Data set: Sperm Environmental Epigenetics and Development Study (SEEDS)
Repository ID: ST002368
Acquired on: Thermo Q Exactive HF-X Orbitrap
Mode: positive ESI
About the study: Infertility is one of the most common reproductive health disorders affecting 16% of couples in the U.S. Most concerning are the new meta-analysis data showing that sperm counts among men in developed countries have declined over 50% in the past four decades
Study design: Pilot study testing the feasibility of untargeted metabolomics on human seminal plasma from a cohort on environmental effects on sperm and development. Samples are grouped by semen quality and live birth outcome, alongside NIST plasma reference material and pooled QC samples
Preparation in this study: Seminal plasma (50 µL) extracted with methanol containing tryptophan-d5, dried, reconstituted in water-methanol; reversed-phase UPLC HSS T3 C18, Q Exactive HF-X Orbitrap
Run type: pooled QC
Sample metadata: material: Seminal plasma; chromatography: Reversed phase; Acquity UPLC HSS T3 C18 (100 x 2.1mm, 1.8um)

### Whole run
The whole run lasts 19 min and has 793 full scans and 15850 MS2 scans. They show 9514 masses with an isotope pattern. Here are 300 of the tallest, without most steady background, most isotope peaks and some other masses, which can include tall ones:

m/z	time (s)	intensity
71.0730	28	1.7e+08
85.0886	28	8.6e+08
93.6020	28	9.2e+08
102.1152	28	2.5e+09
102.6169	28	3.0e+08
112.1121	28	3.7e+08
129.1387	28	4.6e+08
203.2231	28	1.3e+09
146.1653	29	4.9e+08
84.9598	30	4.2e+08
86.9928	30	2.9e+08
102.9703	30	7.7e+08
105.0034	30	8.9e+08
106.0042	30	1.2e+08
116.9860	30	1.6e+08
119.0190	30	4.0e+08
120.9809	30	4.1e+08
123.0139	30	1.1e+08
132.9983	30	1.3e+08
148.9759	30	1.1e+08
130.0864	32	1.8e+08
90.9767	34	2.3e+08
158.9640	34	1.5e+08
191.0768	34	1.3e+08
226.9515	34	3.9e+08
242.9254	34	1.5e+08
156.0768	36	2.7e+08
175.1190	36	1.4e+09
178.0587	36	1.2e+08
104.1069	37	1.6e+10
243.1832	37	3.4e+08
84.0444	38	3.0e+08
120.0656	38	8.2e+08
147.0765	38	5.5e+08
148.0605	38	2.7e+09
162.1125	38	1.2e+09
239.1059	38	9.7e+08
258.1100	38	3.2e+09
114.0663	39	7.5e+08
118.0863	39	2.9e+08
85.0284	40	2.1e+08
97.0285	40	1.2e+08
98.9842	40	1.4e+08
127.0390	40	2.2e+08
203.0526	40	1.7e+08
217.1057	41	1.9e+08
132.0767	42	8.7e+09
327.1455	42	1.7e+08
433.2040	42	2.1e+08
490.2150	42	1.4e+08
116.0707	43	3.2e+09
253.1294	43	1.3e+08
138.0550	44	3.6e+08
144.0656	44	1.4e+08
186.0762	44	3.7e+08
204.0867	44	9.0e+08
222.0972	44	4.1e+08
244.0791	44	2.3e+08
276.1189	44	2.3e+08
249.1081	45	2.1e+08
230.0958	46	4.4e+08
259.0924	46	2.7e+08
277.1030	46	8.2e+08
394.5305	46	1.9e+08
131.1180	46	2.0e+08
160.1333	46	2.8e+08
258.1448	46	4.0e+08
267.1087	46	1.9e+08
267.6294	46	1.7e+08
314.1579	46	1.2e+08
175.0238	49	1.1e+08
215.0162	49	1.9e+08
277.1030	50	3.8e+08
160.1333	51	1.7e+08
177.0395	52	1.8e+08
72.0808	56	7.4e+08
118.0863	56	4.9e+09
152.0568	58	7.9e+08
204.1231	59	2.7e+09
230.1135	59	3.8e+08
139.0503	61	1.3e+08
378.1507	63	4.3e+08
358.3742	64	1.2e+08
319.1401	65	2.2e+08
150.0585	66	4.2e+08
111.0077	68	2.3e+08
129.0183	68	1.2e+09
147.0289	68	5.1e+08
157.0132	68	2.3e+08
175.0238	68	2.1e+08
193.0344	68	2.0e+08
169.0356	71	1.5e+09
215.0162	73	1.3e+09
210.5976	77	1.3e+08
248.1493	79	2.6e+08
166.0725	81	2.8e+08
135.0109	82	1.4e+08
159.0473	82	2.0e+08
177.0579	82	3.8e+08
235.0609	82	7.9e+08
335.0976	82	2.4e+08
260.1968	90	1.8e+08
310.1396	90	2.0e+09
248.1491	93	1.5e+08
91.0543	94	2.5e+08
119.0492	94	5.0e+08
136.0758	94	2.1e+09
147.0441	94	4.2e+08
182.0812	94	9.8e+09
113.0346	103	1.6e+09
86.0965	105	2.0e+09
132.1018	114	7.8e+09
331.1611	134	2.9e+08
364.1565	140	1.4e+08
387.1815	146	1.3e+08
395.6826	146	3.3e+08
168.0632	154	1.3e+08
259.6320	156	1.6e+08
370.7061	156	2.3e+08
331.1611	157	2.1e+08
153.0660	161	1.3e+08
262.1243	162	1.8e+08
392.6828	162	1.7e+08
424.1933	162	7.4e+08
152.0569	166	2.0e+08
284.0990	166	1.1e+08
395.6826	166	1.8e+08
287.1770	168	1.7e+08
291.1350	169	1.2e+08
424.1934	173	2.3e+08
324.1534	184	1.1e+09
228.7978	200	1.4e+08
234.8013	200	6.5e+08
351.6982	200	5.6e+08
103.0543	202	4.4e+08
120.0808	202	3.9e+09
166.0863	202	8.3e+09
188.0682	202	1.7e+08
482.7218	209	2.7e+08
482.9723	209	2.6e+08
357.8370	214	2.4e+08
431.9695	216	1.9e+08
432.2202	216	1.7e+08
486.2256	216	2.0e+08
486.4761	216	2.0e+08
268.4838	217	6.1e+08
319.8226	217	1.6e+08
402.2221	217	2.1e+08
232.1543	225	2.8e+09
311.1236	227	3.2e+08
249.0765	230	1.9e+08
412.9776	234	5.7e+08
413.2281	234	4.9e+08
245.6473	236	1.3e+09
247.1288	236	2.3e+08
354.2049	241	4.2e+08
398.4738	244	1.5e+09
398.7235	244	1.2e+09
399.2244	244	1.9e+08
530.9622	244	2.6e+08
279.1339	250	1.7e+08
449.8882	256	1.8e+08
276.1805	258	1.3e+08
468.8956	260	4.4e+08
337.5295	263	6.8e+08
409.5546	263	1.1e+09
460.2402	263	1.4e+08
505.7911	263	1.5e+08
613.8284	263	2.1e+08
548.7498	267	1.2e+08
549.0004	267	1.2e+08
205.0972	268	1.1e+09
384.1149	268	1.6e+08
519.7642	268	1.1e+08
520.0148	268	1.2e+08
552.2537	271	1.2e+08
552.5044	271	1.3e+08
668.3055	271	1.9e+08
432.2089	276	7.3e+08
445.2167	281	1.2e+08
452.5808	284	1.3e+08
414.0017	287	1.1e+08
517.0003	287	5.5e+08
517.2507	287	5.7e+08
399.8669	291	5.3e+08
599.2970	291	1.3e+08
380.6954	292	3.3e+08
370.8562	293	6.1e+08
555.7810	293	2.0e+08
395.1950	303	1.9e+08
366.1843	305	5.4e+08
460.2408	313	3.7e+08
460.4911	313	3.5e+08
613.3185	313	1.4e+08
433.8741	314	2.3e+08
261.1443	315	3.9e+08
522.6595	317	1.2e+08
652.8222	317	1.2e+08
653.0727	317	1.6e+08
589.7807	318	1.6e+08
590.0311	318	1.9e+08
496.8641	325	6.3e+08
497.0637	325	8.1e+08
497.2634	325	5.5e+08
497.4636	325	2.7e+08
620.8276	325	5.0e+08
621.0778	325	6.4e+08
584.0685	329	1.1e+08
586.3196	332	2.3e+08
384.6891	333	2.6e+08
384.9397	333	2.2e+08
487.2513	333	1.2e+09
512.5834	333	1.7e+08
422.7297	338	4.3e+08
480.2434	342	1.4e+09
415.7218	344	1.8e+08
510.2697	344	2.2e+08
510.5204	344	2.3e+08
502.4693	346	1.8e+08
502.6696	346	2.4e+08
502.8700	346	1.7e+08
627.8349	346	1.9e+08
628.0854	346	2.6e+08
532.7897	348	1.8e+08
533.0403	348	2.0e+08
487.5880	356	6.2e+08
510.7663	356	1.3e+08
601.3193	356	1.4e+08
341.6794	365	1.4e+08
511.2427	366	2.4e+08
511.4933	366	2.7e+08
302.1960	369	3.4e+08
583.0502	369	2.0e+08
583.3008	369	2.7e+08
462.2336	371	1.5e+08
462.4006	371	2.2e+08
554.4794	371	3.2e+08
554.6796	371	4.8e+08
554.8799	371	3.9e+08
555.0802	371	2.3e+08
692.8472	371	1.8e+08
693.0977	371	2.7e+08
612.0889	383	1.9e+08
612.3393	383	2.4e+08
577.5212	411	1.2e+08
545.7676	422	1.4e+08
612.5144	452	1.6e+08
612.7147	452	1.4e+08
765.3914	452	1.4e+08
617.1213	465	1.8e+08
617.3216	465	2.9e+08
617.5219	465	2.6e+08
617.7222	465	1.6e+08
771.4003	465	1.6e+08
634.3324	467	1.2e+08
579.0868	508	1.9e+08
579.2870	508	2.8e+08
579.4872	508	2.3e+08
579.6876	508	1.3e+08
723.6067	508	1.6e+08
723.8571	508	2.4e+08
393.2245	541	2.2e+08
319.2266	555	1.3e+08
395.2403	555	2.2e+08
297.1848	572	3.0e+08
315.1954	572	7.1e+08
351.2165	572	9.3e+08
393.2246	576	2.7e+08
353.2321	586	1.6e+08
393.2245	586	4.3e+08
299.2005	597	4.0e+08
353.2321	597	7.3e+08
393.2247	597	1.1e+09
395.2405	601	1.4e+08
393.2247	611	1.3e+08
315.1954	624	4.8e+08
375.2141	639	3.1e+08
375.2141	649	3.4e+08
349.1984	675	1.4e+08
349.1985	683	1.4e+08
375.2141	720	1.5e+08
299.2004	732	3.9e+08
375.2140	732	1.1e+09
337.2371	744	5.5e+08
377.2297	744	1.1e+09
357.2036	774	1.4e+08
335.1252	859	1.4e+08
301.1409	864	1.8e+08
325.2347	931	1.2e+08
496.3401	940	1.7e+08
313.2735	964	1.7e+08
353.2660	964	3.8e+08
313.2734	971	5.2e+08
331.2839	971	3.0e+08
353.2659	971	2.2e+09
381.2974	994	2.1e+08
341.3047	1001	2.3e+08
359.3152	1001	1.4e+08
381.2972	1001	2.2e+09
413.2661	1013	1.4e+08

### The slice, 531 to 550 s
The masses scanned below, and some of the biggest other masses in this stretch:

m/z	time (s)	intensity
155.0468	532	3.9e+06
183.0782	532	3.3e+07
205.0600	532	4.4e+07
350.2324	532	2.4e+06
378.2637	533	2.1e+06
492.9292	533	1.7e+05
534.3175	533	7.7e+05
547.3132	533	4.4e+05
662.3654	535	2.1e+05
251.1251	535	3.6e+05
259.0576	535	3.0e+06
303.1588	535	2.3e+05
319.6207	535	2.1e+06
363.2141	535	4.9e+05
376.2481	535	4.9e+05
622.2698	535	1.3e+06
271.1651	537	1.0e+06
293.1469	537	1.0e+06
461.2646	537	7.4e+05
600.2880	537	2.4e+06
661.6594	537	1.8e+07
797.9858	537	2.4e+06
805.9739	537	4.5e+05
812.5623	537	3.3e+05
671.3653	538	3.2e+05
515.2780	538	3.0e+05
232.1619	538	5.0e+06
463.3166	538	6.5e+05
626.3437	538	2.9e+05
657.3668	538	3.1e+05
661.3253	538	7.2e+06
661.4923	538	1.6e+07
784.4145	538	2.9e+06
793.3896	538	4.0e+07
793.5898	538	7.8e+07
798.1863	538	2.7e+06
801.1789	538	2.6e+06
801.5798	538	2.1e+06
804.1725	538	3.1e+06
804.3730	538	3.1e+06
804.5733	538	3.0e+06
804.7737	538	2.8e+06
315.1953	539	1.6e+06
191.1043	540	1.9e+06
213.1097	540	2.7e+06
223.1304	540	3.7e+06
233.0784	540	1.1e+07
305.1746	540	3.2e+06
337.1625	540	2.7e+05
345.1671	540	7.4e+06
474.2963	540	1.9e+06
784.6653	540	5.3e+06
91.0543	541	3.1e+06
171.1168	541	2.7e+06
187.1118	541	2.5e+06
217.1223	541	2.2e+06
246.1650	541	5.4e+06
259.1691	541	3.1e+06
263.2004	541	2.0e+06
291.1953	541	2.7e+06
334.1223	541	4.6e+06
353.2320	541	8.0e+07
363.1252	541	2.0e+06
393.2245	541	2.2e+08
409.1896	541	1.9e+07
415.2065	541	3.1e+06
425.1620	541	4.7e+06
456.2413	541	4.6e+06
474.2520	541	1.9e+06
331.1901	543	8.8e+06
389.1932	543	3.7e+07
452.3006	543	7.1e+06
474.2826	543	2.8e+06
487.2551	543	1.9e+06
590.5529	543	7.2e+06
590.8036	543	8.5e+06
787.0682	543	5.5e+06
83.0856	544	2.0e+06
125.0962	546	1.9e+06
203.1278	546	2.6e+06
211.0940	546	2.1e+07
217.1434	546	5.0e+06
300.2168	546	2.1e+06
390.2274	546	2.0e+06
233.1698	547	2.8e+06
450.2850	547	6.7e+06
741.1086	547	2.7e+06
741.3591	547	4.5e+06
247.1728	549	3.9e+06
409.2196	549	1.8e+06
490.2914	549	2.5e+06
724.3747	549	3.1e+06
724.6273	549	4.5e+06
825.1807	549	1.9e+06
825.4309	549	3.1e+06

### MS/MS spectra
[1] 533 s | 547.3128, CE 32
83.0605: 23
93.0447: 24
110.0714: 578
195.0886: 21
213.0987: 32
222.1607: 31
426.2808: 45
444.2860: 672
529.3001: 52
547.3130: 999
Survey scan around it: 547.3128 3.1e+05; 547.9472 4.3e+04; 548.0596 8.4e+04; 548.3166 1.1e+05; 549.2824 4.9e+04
Ion formula C28H43N4O7+; adduct and structure open. This scan alone may not settle the call. Confidence 0.97.
Peak assignments: m/z 547.3130 C28H43N4O7+ precursor; m/z 444.2860 C25H38N3O4+; m/z 222.1607 C12H20N3O+; m/z 213.0987 C8H13N4O3+; m/z 110.0714 C5H8N3+

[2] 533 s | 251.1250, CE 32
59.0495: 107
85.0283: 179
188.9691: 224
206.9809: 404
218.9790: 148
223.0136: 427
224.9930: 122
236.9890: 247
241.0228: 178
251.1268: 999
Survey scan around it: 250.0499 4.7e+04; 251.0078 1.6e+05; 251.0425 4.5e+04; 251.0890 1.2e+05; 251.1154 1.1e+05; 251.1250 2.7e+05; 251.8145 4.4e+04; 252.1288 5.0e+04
Small ions: 85.0283 C4H5O2+, 59.0495 C3H7O+. No formula scored well. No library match. The spectrum may be mixed.

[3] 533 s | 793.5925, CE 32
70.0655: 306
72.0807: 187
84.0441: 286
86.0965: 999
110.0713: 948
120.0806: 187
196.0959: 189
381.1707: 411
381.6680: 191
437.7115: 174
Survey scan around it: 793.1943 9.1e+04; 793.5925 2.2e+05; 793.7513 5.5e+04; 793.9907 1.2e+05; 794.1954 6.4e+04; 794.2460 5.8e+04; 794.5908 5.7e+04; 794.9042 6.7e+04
Small ions: 120.0806 C8H10N+, 110.0713 C5H8N3+, 86.0965 C5H12N+, 84.0441 C4H6NO+, 72.0807 C4H10N+, 70.0655 C4H8N+. No formula scored well. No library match. The spectrum may be mixed.

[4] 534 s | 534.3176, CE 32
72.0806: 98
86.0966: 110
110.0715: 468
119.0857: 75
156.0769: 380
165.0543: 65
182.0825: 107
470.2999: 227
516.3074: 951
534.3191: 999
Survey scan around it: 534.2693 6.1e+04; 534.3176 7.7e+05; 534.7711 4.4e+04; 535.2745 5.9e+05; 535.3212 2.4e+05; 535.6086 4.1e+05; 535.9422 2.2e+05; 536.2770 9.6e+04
Losses from the precursor: H2O to 516.3074. Ranked ion formulas (unconfirmed): C28H44N3O7+ 0.81. The first would be C28H43N3O7 as [M+H]+. If C28H44N3O7+: fragments: 516.3074 C28H42N3O6+, 165.0543 C9H9O3+, 156.0769 C6H10N3O2+, 119.0857 C9H11+, 110.0715 C5H8N3+, 86.0966 C5H12N+, 72.0806 C4H10N+. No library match.

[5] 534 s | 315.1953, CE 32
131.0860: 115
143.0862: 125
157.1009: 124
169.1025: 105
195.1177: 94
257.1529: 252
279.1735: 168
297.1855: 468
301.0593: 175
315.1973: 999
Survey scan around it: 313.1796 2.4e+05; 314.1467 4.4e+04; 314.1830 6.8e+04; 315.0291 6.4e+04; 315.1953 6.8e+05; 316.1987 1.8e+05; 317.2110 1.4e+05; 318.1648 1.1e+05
Ion formula C20H27O3+; adduct and structure open. Confidence 1.00.
Peak assignments: m/z 315.1973 C20H27O3+ precursor; m/z 297.1855 C20H25O2+ loss of H2O; m/z 257.1529 C17H21O2+ loss of C3H6O; m/z 195.1177 C15H15+; m/z 157.1009 C12H13+; m/z 143.0862 C11H11+; m/z 131.0860 C10H11+

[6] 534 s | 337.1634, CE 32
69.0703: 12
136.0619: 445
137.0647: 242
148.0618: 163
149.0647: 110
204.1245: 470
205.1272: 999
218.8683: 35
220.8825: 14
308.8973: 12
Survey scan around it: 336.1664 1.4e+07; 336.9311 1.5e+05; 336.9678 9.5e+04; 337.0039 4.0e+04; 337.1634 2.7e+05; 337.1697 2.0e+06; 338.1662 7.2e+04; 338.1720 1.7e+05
Small ions: 148.0618 C6H6N5+, 136.0619 C5H6N5+. No formula scored well. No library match. The spectrum may be mixed.

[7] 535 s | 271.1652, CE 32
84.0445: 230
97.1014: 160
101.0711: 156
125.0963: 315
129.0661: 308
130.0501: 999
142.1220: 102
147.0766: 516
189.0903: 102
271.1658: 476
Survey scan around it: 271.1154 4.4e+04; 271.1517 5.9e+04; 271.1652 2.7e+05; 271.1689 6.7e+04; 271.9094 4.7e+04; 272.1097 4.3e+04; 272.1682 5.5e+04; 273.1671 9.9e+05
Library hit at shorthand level: FA 8:1 amide of glutamine | C13H22N2O4 | [M+H]+. The chain is known only by its carbons and double bonds.
Peak assignments: m/z 271.1658 C13H23N2O4+ precursor; m/z 147.0766 C5H11N2O3+; m/z 142.1220 C8H16NO+; m/z 130.0501 C5H8NO3+; m/z 129.0661 C5H9N2O2+; m/z 125.0963 C8H13O+; m/z 101.0711 C4H9N2O+; m/z 97.1014 C7H13+; m/z 84.0445 C4H6NO+

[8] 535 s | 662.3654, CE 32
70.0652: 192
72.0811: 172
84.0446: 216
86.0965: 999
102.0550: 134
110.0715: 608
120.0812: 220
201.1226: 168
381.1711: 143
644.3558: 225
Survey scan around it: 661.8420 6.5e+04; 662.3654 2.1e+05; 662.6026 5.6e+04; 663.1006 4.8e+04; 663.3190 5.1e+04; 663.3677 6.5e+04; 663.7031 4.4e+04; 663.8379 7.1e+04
Formula only (level 4): C38H46F3N5O2, [M+H]+.
Peak assignments: m/z 644.3558 C38H45F3N5O+ loss of H2O; m/z 381.1711 C24H21N4O+; m/z 110.0715 C5H8N3+; m/z 102.0550 C4H8NO2+; m/z 86.0965 C5H12N+; m/z 84.0446 C4H6NO+; m/z 72.0811 C4H10N+; m/z 70.0652 C4H8N+

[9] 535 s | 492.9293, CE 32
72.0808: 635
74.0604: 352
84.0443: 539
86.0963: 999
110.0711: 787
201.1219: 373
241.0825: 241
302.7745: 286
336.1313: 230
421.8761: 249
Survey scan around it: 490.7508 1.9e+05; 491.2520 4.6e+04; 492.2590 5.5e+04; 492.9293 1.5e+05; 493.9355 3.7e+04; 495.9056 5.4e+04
Small ions: 110.0711 C5H8N3+, 86.0963 C5H12N+, 84.0443 C4H6NO+, 74.0604 C3H8NO+, 72.0808 C4H10N+. No formula scored well. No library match.

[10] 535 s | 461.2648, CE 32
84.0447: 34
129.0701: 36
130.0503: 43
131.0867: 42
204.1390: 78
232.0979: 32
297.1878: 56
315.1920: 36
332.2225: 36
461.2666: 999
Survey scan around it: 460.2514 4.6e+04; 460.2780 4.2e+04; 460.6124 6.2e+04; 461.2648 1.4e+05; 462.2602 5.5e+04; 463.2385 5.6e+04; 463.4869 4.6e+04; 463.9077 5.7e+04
Ion formula probably C25H37N2O6+. Confidence 0.79.
Peak assignments: m/z 461.2666 C25H37N2O6+ precursor; m/z 332.2225 C20H30NO3+; m/z 315.1920 C15H27N2O5+; m/z 232.0979 C13H14NO3+; m/z 204.1390 C13H18NO+; m/z 130.0503 C5H8NO3+; m/z 129.0701 C10H9+; m/z 84.0447 C4H6NO+

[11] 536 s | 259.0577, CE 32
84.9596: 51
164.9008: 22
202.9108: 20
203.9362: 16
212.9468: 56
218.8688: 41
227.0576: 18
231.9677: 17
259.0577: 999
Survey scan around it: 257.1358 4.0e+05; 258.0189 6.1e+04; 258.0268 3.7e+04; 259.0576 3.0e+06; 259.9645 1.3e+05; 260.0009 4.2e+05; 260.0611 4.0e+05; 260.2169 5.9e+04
Reads as inorganic or metal-containing ion. Confidence 0.80.

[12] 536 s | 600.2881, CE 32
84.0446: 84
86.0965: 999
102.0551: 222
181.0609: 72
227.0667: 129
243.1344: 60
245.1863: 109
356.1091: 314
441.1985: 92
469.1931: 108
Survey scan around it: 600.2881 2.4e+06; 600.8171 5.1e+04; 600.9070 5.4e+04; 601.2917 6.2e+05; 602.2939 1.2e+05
Ion C26H42N5O11+, likely [M+H]+ of C26H41N5O11; structure open. Confidence 0.90.
Peak assignments: m/z 469.1931 C20H29N4O9+; m/z 441.1985 C19H29N4O8+; m/z 356.1091 C14H18N3O8+; m/z 245.1863 C12H25N2O3+; m/z 243.1344 C11H19N2O4+; m/z 227.0667 C9H11N2O5+; m/z 181.0609 C8H9N2O3+; m/z 102.0551 C4H8NO2+; m/z 86.0965 C5H12N+; m/z 84.0446 C4H6NO+

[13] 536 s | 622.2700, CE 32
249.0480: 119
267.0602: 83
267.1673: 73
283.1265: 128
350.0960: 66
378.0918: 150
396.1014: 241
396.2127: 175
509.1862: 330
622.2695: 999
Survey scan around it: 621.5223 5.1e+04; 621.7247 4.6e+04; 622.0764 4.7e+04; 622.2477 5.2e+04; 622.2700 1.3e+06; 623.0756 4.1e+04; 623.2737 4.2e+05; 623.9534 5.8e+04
Ion C26H41N5NaO11+, likely [M+Na]+ of C26H41N5O11; structure open. Confidence 0.95.
Peak assignments: m/z 622.2695 C26H41N5NaO11+ precursor; m/z 509.1862 C20H30N4NaO10+; m/z 396.2127 C19H30N3O6+; m/z 378.0918 C14H17N3NaO8+; m/z 350.0960 C13H17N3NaO7+; m/z 283.1265 C11H20N2NaO5+; m/z 267.0602 C9H9N5O5+•; m/z 249.0480 C9H10N2NaO5+

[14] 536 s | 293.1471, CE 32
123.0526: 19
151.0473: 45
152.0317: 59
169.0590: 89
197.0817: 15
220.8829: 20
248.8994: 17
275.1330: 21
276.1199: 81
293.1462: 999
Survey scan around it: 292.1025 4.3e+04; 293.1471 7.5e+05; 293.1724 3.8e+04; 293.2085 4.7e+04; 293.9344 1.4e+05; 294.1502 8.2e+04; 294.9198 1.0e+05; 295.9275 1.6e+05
Elutes with scan 7, and the two masses fit one molecule, C13H22N2O4, as [M+H]+ there and [M+Na]+ here. A weak lead: FA 8:1 amide of glutamine, C13H22N2O4, [M+Na]+. Confidence 0.56.
Peak assignments: m/z 293.1462 C13H22N2NaO4+ precursor; m/z 276.1199 C13H19NNaO4+ loss of NH3; m/z 197.0817 C10H13O4+ loss of C3H9N2Na; m/z 169.0590 C5H10N2NaO3+; m/z 152.0317 C5H7NNaO3+; m/z 151.0473 C5H8N2NaO2+; m/z 123.0526 C4H8N2NaO+

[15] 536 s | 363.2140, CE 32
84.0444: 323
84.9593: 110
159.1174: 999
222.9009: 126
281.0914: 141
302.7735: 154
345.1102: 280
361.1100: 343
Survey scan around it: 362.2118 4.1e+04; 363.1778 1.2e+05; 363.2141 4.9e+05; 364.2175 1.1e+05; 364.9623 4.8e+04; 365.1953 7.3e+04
Small ions: 159.1174 C12H15+, 84.0444 C4H6NO+. No formula scored well. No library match.

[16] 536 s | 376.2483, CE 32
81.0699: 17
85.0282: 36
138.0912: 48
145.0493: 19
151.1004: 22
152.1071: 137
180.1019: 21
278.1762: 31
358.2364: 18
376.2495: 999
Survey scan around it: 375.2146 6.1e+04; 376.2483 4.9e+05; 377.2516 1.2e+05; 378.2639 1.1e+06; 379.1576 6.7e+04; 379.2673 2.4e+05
Ion C22H34NO4+, likely [M+H]+ of C22H33NO4; structure open. Confidence 0.74.
Peak assignments: m/z 376.2495 C22H34NO4+ precursor; m/z 278.1762 C16H24NO3+ loss of C6H10O; m/z 180.1019 C10H14NO2+; m/z 152.1071 C9H14NO+; m/z 145.0493 C6H9O4+; m/z 138.0912 C8H12NO+; m/z 85.0282 C4H5O2+; m/z 81.0699 C6H9+

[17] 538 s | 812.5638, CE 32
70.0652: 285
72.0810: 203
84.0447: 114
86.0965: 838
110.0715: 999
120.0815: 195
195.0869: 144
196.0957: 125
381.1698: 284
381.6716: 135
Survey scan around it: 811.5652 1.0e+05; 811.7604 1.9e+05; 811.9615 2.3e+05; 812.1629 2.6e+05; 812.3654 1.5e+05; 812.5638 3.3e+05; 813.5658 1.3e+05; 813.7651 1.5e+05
Small ions: 110.0715 C5H8N3+, 86.0965 C5H12N+, 84.0447 C4H6NO+, 72.0810 C4H10N+, 70.0652 C4H8N+. No formula scored well. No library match. The spectrum may be mixed.

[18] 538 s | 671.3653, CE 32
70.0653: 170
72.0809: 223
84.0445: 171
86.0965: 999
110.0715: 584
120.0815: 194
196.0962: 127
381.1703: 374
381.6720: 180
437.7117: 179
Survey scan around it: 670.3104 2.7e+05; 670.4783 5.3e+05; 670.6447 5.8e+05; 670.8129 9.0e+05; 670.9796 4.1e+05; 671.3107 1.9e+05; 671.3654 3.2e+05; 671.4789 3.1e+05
Small ions: 120.0815 C8H10N+, 110.0715 C5H8N3+, 86.0965 C5H12N+, 84.0445 C4H6NO+, 72.0809 C4H10N+, 70.0653 C4H8N+. Ranked ion formulas (unconfirmed): C35H51N4O9+ 0.33. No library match. The spectrum may be mixed.

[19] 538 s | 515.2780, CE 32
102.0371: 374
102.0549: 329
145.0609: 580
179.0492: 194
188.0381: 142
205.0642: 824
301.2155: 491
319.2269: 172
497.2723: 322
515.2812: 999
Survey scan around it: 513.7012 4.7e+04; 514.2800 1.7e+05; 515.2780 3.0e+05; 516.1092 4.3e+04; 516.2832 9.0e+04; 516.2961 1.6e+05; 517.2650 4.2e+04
Ion formula probably C25H43N2O7S+. Confidence 0.86.
Peak assignments: m/z 515.2812 C25H43N2O7S+ precursor; m/z 319.2269 C20H31O3+; m/z 301.2155 C20H29O2+; m/z 188.0381 C7H10NO3S+; m/z 145.0609 C5H9N2O3+; m/z 102.0549 C4H8NO2+; m/z 102.0371 C4H8NS+

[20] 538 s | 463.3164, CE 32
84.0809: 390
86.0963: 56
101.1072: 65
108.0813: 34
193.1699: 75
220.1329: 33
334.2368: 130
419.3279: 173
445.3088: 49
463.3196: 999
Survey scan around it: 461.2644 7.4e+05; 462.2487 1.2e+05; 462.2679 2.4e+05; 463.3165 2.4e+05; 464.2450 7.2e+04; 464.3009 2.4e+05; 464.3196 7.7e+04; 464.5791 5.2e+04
Ion formula probably C26H43N2O5+. Confidence 0.83.
Peak assignments: m/z 463.3196 C26H43N2O5+ precursor; m/z 419.3279 C25H43N2O3+ loss of CO2; m/z 334.2368 C20H32NO3+; m/z 220.1329 C13H18NO2+; m/z 193.1699 C12H21N2+; m/z 108.0813 C7H10N+; m/z 101.1072 C5H13N2+; m/z 86.0963 C5H12N+; m/z 84.0809 C5H10N+

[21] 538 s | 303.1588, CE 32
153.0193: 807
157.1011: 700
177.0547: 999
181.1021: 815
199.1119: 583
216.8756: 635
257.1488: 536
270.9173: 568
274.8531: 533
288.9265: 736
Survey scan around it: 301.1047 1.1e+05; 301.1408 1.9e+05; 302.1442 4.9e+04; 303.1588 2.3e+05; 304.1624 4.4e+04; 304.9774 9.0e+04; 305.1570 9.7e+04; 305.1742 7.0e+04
Ion formula probably C18H23O4+. Confidence 0.79.
Peak assignments: m/z 199.1119 C14H15O+; m/z 181.1021 C14H13+; m/z 177.0547 C10H9O3+; m/z 157.1011 C12H13+; m/z 153.0193 C7H5O4+
Ranked candidates for C18H22O4 [M+H]+: Applanatine D, Cc1c2c(cc3c1CC1(C)COC(C)(C)OC31)C(=O)OCC2 0.11; something else 0.89

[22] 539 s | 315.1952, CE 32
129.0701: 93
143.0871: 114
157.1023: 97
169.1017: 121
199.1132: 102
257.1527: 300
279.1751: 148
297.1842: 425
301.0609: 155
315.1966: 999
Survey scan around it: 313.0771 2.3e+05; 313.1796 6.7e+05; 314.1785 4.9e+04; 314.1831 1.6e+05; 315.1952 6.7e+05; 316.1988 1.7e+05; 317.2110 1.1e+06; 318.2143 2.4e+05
Ion formula C20H27O3+; adduct and structure open. Confidence 1.00.
Peak assignments: m/z 315.1966 C20H27O3+ precursor; m/z 297.1842 C20H25O2+ loss of H2O; m/z 279.1751 C20H23O+ loss of 2 H2O; m/z 169.1017 C13H13+; m/z 129.0701 C10H9+

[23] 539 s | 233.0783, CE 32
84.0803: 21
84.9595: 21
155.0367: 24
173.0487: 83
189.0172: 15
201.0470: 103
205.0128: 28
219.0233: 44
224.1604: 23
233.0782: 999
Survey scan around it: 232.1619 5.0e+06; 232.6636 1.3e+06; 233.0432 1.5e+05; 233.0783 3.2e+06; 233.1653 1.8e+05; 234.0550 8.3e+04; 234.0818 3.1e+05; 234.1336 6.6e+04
Small ions: 84.0803 C5H10N+. No formula scored well. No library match.

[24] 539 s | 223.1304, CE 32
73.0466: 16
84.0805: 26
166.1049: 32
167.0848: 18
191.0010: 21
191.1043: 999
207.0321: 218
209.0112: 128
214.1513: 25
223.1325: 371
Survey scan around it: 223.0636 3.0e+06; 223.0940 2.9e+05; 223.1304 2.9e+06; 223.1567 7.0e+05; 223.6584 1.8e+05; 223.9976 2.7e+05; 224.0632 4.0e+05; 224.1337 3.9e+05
Ion C11H20NaO3+, likely [M+Na]+ of C11H20O3; structure open. Confidence 0.80. The spectrum may be mixed.
Peak assignments: m/z 223.1325 C11H20NaO3+ precursor; m/z 191.1043 C10H16NaO2+ loss of CH4O

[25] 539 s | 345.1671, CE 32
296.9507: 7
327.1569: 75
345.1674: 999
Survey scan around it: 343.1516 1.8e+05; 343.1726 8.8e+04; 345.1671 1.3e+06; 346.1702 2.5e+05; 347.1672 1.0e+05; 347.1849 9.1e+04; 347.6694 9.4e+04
Ion formula probably C18H26NaO5+. Confidence 0.67.
Peak assignments: m/z 345.1674 C18H26NaO5+ precursor; m/z 327.1569 C18H24NaO4+ loss of H2O
Ranked candidates for C18H26O5 [M+Na]+: Zeranol, CC1CCCC(O)CCCCCc2cc(O)cc(O)c2C(=O)O1 0.16; something else 0.84

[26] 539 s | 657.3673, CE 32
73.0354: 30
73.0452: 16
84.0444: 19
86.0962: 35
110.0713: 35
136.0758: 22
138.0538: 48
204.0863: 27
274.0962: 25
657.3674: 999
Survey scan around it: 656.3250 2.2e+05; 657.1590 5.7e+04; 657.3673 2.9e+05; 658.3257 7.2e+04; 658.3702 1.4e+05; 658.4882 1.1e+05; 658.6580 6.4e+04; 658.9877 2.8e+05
Small ions: 136.0758 C8H10NO+, 110.0713 C5H8N3+, 86.0962 C5H12N+, 84.0444 C4H6NO+. No formula scored well. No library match.

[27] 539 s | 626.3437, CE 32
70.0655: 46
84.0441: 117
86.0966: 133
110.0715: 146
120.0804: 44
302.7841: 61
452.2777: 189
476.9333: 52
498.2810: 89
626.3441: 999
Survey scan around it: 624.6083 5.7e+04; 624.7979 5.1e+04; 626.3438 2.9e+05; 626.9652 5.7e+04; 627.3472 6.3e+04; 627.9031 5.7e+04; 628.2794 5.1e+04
Small ions: 120.0804 C8H10N+, 110.0715 C5H8N3+, 86.0966 C5H12N+, 84.0441 C4H6NO+, 70.0655 C4H8N+. Ranked ion formulas (unconfirmed): C34H48N3O8+ 0.41. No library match.

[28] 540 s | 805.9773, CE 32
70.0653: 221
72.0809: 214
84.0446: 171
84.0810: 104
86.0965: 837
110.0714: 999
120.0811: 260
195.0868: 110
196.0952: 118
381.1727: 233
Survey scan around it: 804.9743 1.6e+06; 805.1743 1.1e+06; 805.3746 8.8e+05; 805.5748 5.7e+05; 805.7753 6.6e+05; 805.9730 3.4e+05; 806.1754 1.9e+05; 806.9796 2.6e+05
Small ions: 120.0811 C8H10N+, 110.0714 C5H8N3+, 86.0965 C5H12N+, 84.0810 C5H10N+, 84.0446 C4H6NO+, 72.0809 C4H10N+, 70.0653 C4H8N+. No formula scored well. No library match. The spectrum may be mixed.

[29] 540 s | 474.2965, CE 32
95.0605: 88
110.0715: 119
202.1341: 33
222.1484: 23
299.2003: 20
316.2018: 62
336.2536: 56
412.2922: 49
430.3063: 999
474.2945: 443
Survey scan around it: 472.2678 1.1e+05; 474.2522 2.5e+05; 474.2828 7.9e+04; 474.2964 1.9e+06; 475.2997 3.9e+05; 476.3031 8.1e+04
Ion formula C26H40N3O5+; adduct and structure open. Confidence 0.91.
Peak assignments: m/z 474.2945 C26H40N3O5+ precursor; m/z 430.3063 C25H40N3O3+ loss of CO2; m/z 336.2536 C20H34NO3+; m/z 316.2018 C18H26N3O2+; m/z 110.0715 C5H8N3+; m/z 95.0605 C5H7N2+

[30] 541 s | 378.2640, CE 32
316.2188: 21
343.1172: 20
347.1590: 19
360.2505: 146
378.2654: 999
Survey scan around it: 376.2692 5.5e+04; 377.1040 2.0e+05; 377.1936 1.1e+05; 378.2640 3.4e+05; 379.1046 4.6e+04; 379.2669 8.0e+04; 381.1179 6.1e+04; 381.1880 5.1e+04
Ion formula probably C22H36NO4+.

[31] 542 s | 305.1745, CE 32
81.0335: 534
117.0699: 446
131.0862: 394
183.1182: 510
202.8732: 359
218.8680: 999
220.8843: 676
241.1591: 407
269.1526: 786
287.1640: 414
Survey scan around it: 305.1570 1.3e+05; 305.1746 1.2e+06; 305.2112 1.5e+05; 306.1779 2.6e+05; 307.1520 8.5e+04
Ion formula C18H25O4+; adduct and structure open. Confidence 0.94.
Peak assignments: m/z 287.1640 C18H23O3+ loss of H2O; m/z 241.1591 C17H21O+ loss of CH2O2 + H2O; m/z 131.0862 C10H11+; m/z 117.0699 C9H9+; m/z 81.0335 C5H5O+

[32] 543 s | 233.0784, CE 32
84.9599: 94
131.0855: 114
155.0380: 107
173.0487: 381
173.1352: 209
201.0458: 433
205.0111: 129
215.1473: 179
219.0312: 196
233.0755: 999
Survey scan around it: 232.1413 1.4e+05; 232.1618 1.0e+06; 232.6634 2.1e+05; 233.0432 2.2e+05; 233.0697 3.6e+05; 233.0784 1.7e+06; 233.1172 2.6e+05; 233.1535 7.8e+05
Small ions: 131.0855 C10H11+. No formula scored well. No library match. The spectrum may be mixed.

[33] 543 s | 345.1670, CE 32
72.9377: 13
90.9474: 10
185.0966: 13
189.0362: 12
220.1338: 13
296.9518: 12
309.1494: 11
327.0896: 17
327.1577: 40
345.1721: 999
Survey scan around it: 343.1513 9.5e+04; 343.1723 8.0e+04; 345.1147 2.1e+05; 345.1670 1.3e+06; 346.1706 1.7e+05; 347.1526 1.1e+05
Losses from the precursor: H2O to 327.1577. No formula scored well. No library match.

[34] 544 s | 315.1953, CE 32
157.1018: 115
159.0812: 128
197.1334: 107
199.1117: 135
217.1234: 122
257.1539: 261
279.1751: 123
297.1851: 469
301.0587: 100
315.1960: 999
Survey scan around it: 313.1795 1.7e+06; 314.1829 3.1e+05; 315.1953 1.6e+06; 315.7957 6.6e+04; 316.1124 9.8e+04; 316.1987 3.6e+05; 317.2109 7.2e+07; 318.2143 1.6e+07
Ion formula C20H27O3+; adduct and structure open. Confidence 1.00.
Peak assignments: m/z 315.1960 C20H27O3+ precursor; m/z 297.1851 C20H25O2+ loss of H2O; m/z 279.1751 C20H23O+ loss of 2 H2O; m/z 257.1539 C17H21O2+ loss of C3H6O; m/z 217.1234 C14H17O2+ loss of C6H10O; m/z 199.1117 C14H15O+; m/z 197.1334 C15H17+; m/z 159.0812 C11H11O+; m/z 157.1018 C12H13+

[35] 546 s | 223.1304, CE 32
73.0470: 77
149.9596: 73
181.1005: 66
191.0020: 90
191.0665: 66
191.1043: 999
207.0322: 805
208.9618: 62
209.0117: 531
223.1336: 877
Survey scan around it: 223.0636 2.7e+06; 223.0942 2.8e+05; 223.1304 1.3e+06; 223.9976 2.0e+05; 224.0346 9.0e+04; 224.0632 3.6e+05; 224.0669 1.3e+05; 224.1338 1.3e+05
Ion C11H20NaO3+, likely [M+Na]+ of C11H20O3; structure open. The spectrum may be mixed.

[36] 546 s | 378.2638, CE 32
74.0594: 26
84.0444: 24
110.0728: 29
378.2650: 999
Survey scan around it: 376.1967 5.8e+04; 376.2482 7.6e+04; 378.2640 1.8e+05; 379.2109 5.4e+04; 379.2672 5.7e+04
Ion formula probably C22H36NO4+. Confidence 0.90.
Peak assignments: m/z 378.2650 C22H36NO4+ precursor; m/z 84.0444 C4H6NO+; m/z 74.0594 C3H8NO+

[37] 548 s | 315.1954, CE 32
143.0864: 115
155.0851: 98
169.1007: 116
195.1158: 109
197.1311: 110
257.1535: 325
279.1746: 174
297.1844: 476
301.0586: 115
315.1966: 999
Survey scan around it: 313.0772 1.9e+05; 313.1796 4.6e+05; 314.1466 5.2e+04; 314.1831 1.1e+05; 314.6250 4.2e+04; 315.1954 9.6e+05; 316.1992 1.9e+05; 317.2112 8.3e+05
Ion formula C20H27O3+; adduct and structure open. Confidence 1.00.
Peak assignments: m/z 315.1966 C20H27O3+ precursor; m/z 297.1844 C20H25O2+ loss of H2O; m/z 279.1746 C20H23O+ loss of 2 H2O; m/z 257.1535 C17H21O2+ loss of C3H6O; m/z 169.1007 C13H13+; m/z 155.0851 C12H11+; m/z 143.0864 C11H11+

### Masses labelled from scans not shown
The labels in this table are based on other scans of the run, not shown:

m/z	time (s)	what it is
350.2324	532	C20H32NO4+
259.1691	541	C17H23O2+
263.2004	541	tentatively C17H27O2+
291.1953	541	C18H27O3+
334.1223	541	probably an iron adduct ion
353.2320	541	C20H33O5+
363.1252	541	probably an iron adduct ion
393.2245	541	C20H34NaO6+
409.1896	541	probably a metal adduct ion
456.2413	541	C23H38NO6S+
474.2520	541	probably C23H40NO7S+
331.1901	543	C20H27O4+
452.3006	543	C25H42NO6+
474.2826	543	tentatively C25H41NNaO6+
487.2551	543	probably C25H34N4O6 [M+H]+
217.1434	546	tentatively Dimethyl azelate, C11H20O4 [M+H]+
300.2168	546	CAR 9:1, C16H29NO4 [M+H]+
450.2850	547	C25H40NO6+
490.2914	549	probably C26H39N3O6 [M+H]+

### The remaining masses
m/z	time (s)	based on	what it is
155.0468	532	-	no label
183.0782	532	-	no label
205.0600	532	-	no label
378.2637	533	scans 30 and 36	tentatively C22H36NO4+
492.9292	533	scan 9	no label
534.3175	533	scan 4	no label
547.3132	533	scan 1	probably C28H43N4O7+
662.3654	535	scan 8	probably C38H46F3N5O2 [M+H]+
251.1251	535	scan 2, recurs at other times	no label (perhaps background, or a peak's tail)
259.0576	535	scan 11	probably an inorganic or metal-containing ion
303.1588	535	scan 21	tentatively C18H23O4+
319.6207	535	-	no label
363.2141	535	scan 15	no label
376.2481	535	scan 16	probably C22H33NO4 [M+H]+
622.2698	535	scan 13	probably C26H41N5O11 [M+Na]+
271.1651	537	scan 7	putatively FA 8:1 amide of glutamine, C13H22N2O4 [M+H]+
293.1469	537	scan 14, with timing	probably [M+Na]+ of the molecule that gives 271.1651 (putatively FA 8:1 amide of glutamine)
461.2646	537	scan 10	tentatively C25H37N2O6+
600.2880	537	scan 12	probably C26H41N5O11 [M+H]+
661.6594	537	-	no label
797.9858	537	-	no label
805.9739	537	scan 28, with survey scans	probably an isotope peak of 804.9739
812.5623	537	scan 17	no label
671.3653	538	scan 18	no label
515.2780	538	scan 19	tentatively C25H43N2O7S+
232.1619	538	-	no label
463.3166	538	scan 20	tentatively C26H43N2O5+
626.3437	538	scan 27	no label
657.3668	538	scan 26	no label
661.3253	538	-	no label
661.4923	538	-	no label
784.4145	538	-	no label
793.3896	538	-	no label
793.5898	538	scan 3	no label
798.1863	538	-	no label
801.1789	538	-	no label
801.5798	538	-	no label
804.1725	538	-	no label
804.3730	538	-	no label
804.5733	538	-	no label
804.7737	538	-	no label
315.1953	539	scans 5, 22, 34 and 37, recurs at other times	C20H27O3+ (perhaps background, or a peak's tail)
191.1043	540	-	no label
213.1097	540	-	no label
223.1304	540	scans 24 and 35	probably C11H20O3 [M+Na]+ (the spectrum may be mixed)
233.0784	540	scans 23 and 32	no label
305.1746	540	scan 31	C18H25O4+
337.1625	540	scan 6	no label
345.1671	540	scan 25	tentatively C18H26NaO5+
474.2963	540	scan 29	C26H40N3O5+
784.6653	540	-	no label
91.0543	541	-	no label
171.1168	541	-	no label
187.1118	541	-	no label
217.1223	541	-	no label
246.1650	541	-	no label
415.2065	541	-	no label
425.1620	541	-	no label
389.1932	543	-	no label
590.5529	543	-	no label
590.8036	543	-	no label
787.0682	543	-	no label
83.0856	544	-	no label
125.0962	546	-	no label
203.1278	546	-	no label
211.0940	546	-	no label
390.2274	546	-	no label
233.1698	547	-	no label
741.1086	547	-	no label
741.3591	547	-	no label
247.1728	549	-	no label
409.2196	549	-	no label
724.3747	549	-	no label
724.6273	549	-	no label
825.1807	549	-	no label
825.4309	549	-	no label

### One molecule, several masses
- At 537 s, 2 masses probably come from one molecule, putatively FA 8:1 amide of glutamine (C13H22N2O4): 271.1651 [M+H]+ and 293.1469 [M+Na]+.